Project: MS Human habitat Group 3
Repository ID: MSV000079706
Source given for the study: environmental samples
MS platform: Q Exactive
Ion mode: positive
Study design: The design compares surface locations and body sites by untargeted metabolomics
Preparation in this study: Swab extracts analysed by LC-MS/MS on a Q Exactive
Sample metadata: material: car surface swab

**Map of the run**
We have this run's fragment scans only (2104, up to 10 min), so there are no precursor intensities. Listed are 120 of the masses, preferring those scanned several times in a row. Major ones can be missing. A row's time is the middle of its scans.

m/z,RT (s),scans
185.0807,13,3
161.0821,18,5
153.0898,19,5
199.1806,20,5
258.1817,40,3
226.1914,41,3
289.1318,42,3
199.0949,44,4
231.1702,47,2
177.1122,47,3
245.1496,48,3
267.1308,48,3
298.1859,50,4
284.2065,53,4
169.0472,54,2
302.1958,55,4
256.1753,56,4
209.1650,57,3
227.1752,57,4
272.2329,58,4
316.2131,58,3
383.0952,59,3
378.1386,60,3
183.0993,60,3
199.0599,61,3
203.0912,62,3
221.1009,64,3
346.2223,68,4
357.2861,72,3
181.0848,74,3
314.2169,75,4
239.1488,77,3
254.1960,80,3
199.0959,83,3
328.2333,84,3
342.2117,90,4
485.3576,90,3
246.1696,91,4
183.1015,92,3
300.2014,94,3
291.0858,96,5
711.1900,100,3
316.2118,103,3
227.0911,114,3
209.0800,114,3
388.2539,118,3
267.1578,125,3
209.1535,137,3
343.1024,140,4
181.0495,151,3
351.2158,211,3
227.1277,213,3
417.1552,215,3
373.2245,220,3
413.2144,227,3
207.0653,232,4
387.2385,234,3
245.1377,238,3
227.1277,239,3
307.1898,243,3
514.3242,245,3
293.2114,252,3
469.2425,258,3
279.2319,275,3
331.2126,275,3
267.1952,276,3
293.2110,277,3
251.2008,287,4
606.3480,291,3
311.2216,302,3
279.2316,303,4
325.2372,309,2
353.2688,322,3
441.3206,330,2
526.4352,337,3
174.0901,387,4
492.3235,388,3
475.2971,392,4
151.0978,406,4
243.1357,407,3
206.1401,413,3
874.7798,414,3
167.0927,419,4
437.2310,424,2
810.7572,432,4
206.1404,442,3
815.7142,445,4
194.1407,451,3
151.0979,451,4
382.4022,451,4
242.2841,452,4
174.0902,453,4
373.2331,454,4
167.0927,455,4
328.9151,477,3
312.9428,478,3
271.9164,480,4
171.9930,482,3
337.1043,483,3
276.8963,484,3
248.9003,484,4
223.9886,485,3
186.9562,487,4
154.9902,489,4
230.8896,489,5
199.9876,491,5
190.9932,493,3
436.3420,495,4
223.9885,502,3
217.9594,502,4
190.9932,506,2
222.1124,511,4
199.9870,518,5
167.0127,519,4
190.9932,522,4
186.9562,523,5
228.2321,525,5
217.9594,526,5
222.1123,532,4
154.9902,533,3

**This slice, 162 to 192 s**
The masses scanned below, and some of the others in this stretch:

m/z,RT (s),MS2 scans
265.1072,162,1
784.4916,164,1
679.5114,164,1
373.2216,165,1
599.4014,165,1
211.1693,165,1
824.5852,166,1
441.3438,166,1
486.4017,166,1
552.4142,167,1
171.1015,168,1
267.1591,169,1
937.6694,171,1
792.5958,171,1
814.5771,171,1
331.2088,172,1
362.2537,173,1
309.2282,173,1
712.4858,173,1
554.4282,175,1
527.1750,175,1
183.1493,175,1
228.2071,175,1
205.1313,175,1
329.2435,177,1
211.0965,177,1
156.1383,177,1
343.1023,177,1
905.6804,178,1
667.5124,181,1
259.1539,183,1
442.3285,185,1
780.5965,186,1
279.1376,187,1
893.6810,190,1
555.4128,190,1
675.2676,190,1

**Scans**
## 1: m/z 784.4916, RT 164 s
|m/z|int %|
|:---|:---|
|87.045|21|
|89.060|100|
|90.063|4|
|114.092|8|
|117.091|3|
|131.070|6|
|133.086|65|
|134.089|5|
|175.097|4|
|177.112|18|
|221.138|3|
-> Likely HO-PEG17-OH, OCCOCCOCCOCCOCCOCCOCCOCCOCCOCCOCCOCCOCCOCCOCCOCCOCCO (C34H70O18, [M+NH4]+). Estimated probability 0.87.
Chance of each structure for C34H70O18 [M+NH4]+: HO-PEG17-OH, OCCOCCOCCOCCOCCOCCOCCOCCOCCOCCOCCOCCOCCOCCOCCOCCOCCO: 0.87; something else: 0.13
Fragment ions: 87.045 = C4H7O2+; 89.060 = C4H9O2+ (piece *CCOCCO); 131.070 = C6H11O3+; 175.097 = C8H15O4+; 177.112 = C8H17O4+ (piece *CCOCCOCCOCCO)

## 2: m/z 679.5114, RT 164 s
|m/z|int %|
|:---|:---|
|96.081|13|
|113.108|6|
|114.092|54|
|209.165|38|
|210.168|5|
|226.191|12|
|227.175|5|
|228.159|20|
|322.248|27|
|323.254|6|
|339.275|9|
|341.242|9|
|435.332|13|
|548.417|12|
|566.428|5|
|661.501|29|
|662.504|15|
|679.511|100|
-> Precursor loses H2O to 661.501. Fragments with one fitting formula: 114.092 C6H12NO+, 113.108 C6H13N2+, 96.081 C6H10N+. Formula candidates: C36H67N6O6+ 0.34.

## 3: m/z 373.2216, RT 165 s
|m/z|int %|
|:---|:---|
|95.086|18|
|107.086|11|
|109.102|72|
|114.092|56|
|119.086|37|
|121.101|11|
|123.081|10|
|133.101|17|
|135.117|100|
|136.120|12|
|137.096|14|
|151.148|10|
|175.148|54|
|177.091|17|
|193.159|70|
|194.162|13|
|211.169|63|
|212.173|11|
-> Ion C19H33O7+, likely [M+H]+ of C19H32O7; structure open. Estimated probability 0.97.
Chance of each structure for C19H32O7 [M+H]+: CC1=CC(=O)CC(C)(C)C1CCC(C)OC1OC(CO)C(O)C(O)C1O: 0.12; something else: 0.88
Fragment ions: 95.086 = C7H11+; 107.086 = C8H11+; 109.102 = C8H13+; 119.086 = C9H11+; 121.101 = C9H13+; 123.081 = C8H11O+; 135.117 = C10H15+; 137.096 = C9H13O+; 151.148 = C11H19+; 175.148 = C13H19+; 177.091 = C11H13O2+; 193.159 = C13H21O+; 211.169 = C13H23O2+

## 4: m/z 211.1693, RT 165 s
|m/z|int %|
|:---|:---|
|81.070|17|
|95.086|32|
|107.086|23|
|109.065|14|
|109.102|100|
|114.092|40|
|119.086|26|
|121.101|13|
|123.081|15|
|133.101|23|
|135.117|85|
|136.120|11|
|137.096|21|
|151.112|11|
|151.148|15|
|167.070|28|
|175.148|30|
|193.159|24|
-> Ion C13H23O2+, likely [M+H]+ of C13H22O2; structure open. Estimated probability 0.82.
Fragment ions: 81.070 = C6H9+; 95.086 = C7H11+; 107.086 = C8H11+; 109.065 = C7H9O+; 109.102 = C8H13+; 121.101 = C9H13+; 123.081 = C8H11O+; 135.117 = C10H15+; 137.096 = C9H13O+; 151.112 = C10H15O+; 151.148 = C11H19+; 175.148 = C13H19+; 193.159 = C13H21O+

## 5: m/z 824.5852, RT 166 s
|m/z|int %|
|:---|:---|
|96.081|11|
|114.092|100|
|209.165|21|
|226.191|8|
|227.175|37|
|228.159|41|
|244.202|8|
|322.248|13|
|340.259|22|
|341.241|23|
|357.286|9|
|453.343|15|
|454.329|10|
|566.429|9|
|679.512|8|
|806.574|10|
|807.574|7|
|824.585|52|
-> Precursor loses H2O to 806.574. Fragments with one fitting formula: 114.092 C6H12NO+, 96.081 C6H10N+.

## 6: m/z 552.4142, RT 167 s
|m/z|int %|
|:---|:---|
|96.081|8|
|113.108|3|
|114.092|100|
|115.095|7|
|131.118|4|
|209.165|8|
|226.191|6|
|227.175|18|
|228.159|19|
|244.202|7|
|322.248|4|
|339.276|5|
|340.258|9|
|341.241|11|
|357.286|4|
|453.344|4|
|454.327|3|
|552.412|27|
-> Fragments with one fitting formula: 114.092 C6H12NO+, 96.081 C6H10N+.

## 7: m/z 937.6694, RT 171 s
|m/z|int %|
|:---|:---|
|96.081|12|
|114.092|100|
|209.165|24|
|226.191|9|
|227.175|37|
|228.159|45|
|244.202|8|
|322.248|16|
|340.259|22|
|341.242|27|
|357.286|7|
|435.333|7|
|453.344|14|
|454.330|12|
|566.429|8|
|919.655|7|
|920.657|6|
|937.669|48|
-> Fragments with one fitting formula: 114.092 C6H12NO+, 96.081 C6H10N+.

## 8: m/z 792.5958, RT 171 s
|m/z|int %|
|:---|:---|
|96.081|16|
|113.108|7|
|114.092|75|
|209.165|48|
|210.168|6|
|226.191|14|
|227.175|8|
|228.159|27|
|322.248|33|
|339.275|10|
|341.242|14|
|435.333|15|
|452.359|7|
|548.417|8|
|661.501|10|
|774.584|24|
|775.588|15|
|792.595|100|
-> Fragments with one fitting formula: 114.092 C6H12NO+, 113.108 C6H13N2+, 96.081 C6H10N+.

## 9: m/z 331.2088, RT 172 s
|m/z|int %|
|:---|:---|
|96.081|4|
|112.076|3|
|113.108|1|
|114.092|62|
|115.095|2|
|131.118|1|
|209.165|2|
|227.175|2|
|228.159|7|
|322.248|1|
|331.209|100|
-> Best ion formula, uncertain: C15H32NaO6+. Another ion of the same compound would help confirm this.

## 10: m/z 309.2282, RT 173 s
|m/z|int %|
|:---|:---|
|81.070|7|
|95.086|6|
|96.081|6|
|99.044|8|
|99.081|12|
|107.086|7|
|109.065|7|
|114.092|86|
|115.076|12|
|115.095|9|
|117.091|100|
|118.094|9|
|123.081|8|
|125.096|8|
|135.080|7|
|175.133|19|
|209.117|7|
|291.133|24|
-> Ion C15H33O6+, likely [M+H]+ of C15H32O6; structure open. This scan alone may not settle the call. Estimated probability 0.85.
Chance of each structure for C15H32O6 [M+H]+: PPG (5), CC(O)COC(C)COC(C)COC(C)COC(C)CO: 0.24; OCCCOCCCOCCCOCCCOCCCO: 0.05; CC(O)COCC(C)OC(C)COCC(C)OC(C)CO: 0.03; something else: 0.68
Fragment ions: 81.070 = C6H9+; 95.086 = C7H11+; 99.044 = C5H7O2+; 99.081 = C6H11O+; 107.086 = C8H11+; 109.065 = C7H9O+; 115.076 = C6H11O2+; 117.091 = C6H13O2+; 123.081 = C8H11O+; 125.096 = C8H13O+; 135.080 = C9H11O+; 175.133 = C9H19O3+

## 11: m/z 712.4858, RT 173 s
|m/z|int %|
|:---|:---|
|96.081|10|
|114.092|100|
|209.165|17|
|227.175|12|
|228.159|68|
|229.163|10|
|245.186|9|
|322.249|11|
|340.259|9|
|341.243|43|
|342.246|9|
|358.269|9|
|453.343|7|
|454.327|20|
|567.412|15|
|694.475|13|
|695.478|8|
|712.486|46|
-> Likely O=C(O)CCCCCNC(=O)CCCCCNC(=O)CCCCCNC(=O)CCCCCNC(=O)CCCCCNC(=O)CCCCC(=O)O (C36H65N5O9, [M+H]+). Estimated probability 0.70.
Chance of each structure for C36H65N5O9 [M+H]+: O=C(O)CCCCCNC(=O)CCCCCNC(=O)CCCCCNC(=O)CCCCCNC(=O)CCCCCNC(=O)CCCCC(=O)O: 0.70; something else: 0.30
Fragment ions: 96.081 = C6H10N+; 114.092 = C6H12NO+; 209.165 = C12H21N2O+; 227.175 = C12H23N2O2+; 228.159 = C12H22NO3+ (piece *CCCCCC(=O)NCCCCCC(=O)O); 245.186 = C12H25N2O3+ (piece *NCCCCCC(=O)NCCCCCC(=O)O); 322.249 = C18H32N3O2+; 340.259 = C18H34N3O3+; 358.269 = C18H36N3O4+ (piece *NCCCCCC(=O)NCCCCCC(=O)NCCCCCC(=O)O); 454.327 = C24H44N3O5+ (piece *CCCCCC(=O)NCCCCCC(=O)NCCCCCC(=O)NCCCCCC(=O)O); 567.412 = C30H55N4O6+; 694.475 = C36H64N5O8+; 712.486 = C36H66N5O9+ precursor

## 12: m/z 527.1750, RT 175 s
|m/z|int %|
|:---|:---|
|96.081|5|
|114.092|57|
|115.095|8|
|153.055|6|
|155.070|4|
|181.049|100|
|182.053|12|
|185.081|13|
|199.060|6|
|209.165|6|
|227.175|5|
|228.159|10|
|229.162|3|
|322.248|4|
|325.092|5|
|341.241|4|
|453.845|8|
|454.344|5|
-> Tentatively COc1cc(C(=O)OCC2OC(Oc3cc(OC)c(OC)c(OC)c3)C(O)C(O)C2O)cc(OC)c1O or a related isomer (C24H30O13, [M+H]+). This scan alone may not settle the call. Estimated probability 0.52.
Chance of each structure for C24H30O13 [M+H]+: COc1cc(C(=O)OCC2OC(Oc3cc(OC)c(OC)c(OC)c3)C(O)C(O)C2O)cc(OC)c1O: 0.11; COc1cc(OC)c(OC2OC(COC(=O)c3cc(OC)c(O)c(OC)c3)C(O)C(O)C2O)c(OC)c1 (in silico): 0.03; something else: 0.86
Fragment ions: 153.055 = C8H9O3+; 155.070 = C8H11O3+; 181.049 = C9H9O4+; 185.081 = C9H13O4+; 199.060 = C9H11O5+; 325.092 = C15H17O8+

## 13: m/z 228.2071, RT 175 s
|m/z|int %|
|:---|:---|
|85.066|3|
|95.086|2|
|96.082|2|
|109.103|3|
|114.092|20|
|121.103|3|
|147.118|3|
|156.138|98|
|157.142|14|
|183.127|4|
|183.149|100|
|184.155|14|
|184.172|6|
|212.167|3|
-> Best ion formula, uncertain: C12H26N3O+. The call may need more than this one scan. Estimated probability 0.71.
Fragment ions: 114.092 = C6H12NO+; 156.138 = C9H18NO+; 183.149 = C10H19N2O+

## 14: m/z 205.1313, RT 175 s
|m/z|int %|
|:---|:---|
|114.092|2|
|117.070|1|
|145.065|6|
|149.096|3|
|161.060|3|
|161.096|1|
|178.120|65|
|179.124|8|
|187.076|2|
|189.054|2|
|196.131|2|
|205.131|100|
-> Best ion formula, uncertain: C10H18N2NaO+. Estimated probability 0.85.
Fragment ions: 149.096 = C10H13O+; 178.120 = C9H17NNaO+; 205.131 = C10H18N2NaO+ precursor

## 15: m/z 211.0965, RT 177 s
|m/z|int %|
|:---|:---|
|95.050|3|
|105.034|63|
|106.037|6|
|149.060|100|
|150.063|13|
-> Likely 2-(2-Hydroxyethoxy)ethyl benzoate, O=C(OCCOCCO)c1ccccc1 (C11H14O4, [M+H]+). Estimated probability 0.76.
Chance of each structure for C11H14O4 [M+H]+: 2-(2-Hydroxyethoxy)ethyl benzoate, O=C(OCCOCCO)c1ccccc1: 0.76; something else: 0.24
Fragment ions: 105.034 = C7H5O+ benzoyl; 149.060 = C9H9O2+ (piece *CCOC(=O)c1ccccc1)

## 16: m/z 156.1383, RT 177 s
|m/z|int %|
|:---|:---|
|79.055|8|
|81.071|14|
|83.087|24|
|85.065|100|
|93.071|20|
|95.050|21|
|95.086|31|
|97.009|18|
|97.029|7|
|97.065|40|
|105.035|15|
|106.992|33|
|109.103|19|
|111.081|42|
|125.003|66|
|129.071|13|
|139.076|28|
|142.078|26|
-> Ion formula C9H18NO+; adduct and structure open.

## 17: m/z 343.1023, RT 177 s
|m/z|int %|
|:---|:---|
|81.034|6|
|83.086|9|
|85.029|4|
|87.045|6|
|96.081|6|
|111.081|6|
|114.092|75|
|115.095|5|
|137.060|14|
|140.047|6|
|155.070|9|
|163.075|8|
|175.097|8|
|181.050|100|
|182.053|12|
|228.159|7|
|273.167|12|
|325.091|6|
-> Ion C15H19O9+, likely [M+H]+ of C15H18O9; structure open. Estimated probability 0.74.
Fragment ions: 81.034 = C5H5O+; 83.086 = C6H11+; 85.029 = C4H5O2+; 87.045 = C4H7O2+; 111.081 = C7H11O+; 137.060 = C8H9O2+; 155.070 = C8H11O3+; 163.075 = C10H11O2+; 175.097 = C8H15O4+; 181.050 = C9H9O4+; 325.091 = C15H17O8+

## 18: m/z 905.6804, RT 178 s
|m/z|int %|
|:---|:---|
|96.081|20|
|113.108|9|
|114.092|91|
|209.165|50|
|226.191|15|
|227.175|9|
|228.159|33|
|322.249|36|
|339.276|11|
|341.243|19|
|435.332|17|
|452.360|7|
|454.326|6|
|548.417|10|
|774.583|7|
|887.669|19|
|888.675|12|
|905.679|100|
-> Fragments with one fitting formula: 114.092 C6H12NO+, 113.108 C6H13N2+, 96.081 C6H10N+.

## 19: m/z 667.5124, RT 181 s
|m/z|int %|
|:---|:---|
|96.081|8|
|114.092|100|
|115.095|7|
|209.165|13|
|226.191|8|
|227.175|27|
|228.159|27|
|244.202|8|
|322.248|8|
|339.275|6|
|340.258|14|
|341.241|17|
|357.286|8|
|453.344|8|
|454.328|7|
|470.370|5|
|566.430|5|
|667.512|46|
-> Best ion formula, uncertain: C35H67N6O6+. Estimated probability 0.54.
Chance of each structure for C35H66N6O6 [M+H]+: CCCCC(=O)NCCCCCC(=O)NCCCCCC(=O)NCCCCCC(=O)NCCCCCC(=O)NCCCCCC(N)=O (in silico): 0.12; something else: 0.88
Fragment ions: 96.081 = C6H10N+; 114.092 = C6H12NO+; 209.165 = C12H21N2O+; 226.191 = C12H24N3O+; 227.175 = C12H23N2O2+; 228.159 = C12H22NO3+; 244.202 = C12H26N3O2+; 339.275 = C18H35N4O2+; 340.258 = C16H32N6O2+•; 341.241 = C13H33N4O6+; 357.286 = C18H37N4O3+; 453.344 = C24H45N4O4+; 454.328 = C24H44N3O5+; 470.370 = C24H48N5O4+; 566.430 = C30H56N5O5+; 667.512 = C35H67N6O6+ precursor

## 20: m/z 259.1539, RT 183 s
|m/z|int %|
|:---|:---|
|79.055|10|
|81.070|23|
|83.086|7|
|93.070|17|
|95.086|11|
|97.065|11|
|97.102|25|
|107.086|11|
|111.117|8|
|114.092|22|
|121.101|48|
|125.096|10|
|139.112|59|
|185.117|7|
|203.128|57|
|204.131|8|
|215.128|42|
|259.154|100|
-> Best ion formula, uncertain: C13H23O5+. Estimated probability 0.88.
Chance of each structure for C13H22O5 [M+H]+: 10-(oxiran-2-ylmethoxy)-10-oxodecanoic acid, O=C(O)CCCCCCCCC(=O)OCC1CO1: 0.25; something else: 0.75
Fragment ions: 79.055 = C6H7+; 81.070 = C6H9+; 83.086 = C6H11+; 93.070 = C7H9+; 95.086 = C7H11+; 97.065 = C6H9O+; 97.102 = C7H13+; 107.086 = C8H11+; 111.117 = C8H15+; 121.101 = C9H13+; 125.096 = C8H13O+; 139.112 = C9H15O+; 185.117 = C10H17O3+; 203.128 = C10H19O4+; 215.128 = C11H19O4+; 259.154 = C13H23O5+ precursor

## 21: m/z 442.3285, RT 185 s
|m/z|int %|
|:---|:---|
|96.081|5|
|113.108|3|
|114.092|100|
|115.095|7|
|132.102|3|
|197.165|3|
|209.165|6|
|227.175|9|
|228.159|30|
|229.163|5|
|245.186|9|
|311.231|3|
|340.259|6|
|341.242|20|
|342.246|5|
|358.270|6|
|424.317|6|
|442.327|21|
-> Ion C23H44N3O5+, likely [M+H]+ of C23H43N3O5; structure open. Estimated probability 0.84.
Fragment ions: 96.081 = C6H10N+; 114.092 = C6H12NO+; 209.165 = C12H21N2O+; 227.175 = C12H23N2O2+; 228.159 = C12H22NO3+; 245.186 = C12H25N2O3+; 340.259 = C18H34N3O3+; 358.270 = C18H36N3O4+; 424.317 = C23H42N3O4+; 442.327 = C23H44N3O5+ precursor

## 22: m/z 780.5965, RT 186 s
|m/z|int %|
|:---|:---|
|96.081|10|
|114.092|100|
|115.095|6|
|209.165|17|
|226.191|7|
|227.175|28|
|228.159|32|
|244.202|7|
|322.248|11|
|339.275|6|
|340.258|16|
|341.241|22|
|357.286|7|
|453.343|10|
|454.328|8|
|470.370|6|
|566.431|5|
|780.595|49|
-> Fragments with one fitting formula: 114.092 C6H12NO+, 96.081 C6H10N+.

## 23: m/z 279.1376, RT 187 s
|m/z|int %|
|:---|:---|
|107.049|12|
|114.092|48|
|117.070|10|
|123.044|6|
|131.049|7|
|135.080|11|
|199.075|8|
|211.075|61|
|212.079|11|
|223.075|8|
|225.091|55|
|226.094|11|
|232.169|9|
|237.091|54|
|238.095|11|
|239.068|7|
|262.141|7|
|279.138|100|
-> Tentatively Oc1ccc2cc1Oc1ccc(cc1)CCC=CC=CC2 or a related isomer (C19H18O2, [M+H]+). Estimated probability 0.51.
Chance of each structure for C19H18O2 [M+H]+: Oc1ccc2cc1Oc1ccc(cc1)CCC=CC=CC2: 0.37; Oc1ccc2cc1-c1cc(ccc1O)CCC=CC=CC2: 0.03; something else: 0.60
Fragment ions: 107.049 = C7H7O+; 117.070 = C9H9+; 123.044 = C7H7O2+; 131.049 = C9H7O+; 135.080 = C9H11O+; 199.075 = C13H11O2+; 211.075 = C14H11O2+; 223.075 = C15H11O2+; 225.091 = C15H13O2+; 237.091 = C16H13O2+; 279.138 = C19H19O2+ precursor

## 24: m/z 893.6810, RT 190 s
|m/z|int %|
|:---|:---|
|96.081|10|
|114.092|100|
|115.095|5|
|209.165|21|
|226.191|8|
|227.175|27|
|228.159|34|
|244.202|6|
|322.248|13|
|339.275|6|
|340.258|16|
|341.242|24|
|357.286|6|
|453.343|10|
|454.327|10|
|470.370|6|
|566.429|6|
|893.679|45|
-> Fragments with one fitting formula: 114.092 C6H12NO+, 96.081 C6H10N+.

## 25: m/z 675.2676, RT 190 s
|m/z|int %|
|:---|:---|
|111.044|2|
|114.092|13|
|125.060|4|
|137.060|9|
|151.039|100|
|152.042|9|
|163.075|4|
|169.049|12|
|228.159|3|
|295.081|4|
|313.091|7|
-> Tentatively COc1cc(CC(CO)C(CO)Cc2ccc(OC3OC(COC(=O)c4ccc(O)c(OC)c4)C(O)C(O)C3O)c(OC)c2)ccc1O or a related isomer (C34H42O14, [M+H]+). Estimated probability 0.52.
Chance of each structure for C34H42O14 [M+H]+: COc1cc(CC(CO)C(CO)Cc2ccc(OC3OC(COC(=O)c4ccc(O)c(OC)c4)C(O)C(O)C3O)c(OC)c2)ccc1O: 0.41; something else: 0.59
Fragment ions: 137.060 = C8H9O2+; 151.039 = C8H7O3+; 169.049 = C8H9O4+; 313.091 = C14H17O8+

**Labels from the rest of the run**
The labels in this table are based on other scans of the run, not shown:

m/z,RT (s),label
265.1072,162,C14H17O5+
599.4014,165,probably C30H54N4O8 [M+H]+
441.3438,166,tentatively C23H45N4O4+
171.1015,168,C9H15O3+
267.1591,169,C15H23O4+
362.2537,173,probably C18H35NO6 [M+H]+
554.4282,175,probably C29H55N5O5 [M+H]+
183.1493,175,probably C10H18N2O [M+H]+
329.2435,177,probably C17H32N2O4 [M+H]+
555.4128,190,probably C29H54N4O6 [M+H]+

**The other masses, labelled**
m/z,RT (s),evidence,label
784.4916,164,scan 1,"likely HO-PEG17-OH, C34H70O18 [M+NH4]+, usually a lab contaminant"
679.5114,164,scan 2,unknown
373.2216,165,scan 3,probably C19H32O7 [M+H]+
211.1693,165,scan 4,probably C13H22O2 [M+H]+
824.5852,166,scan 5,unknown
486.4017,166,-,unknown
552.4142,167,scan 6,unknown
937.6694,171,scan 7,unknown
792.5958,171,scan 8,unknown
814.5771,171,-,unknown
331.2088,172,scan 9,tentatively C15H32NaO6+
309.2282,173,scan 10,probably C15H32O6 [M+H]+
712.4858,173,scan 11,"likely O=C(O)CCCCCNC(=O)CCCCCNC(=O)CCCCCNC(=O)CCCCCNC(=O)CCCCCNC(=O)CCCCC(=O)O, C36H65N5O9 [M+H]+, usually a lab contaminant"
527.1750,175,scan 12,"tentatively COc1cc(C(=O)OCC2OC(Oc3cc(OC)c(OC)c(OC)c3)C(O)C(O)C2O)cc(OC)c1O or an isomer, C24H30O13 [M+H]+"
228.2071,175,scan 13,tentatively C12H26N3O+
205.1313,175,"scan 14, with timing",probably [M+Na]+ of the molecule that gives 183.1493 (C10H18N2O)
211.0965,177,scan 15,"likely 2-(2-Hydroxyethoxy)ethyl benzoate, C11H14O4 [M+H]+, usually a lab contaminant"
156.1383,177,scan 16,probably C9H18NO+
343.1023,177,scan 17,probably C15H18O9 [M+H]+
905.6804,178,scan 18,unknown
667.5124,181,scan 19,tentatively C35H67N6O6+
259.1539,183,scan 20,tentatively C13H23O5+
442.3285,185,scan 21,probably C23H43N3O5 [M+H]+
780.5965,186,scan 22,unknown
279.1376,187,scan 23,"tentatively Oc1ccc2cc1Oc1ccc(cc1)CCC=CC=CC2 or an isomer, C19H18O2 [M+H]+"
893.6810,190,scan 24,unknown
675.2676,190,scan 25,"tentatively COc1cc(CC(CO)C(CO)Cc2ccc(OC3OC(COC(=O)c4ccc(O)c(OC)c4)C(O)C(O)C3O)c(OC)c2)ccc1O or an isomer, C34H42O14 [M+H]+"

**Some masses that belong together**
- At 175 s, 2 masses probably come from one molecule, C10H18N2O: 183.1493 [M+H]+ and 205.1313 [M+Na]+.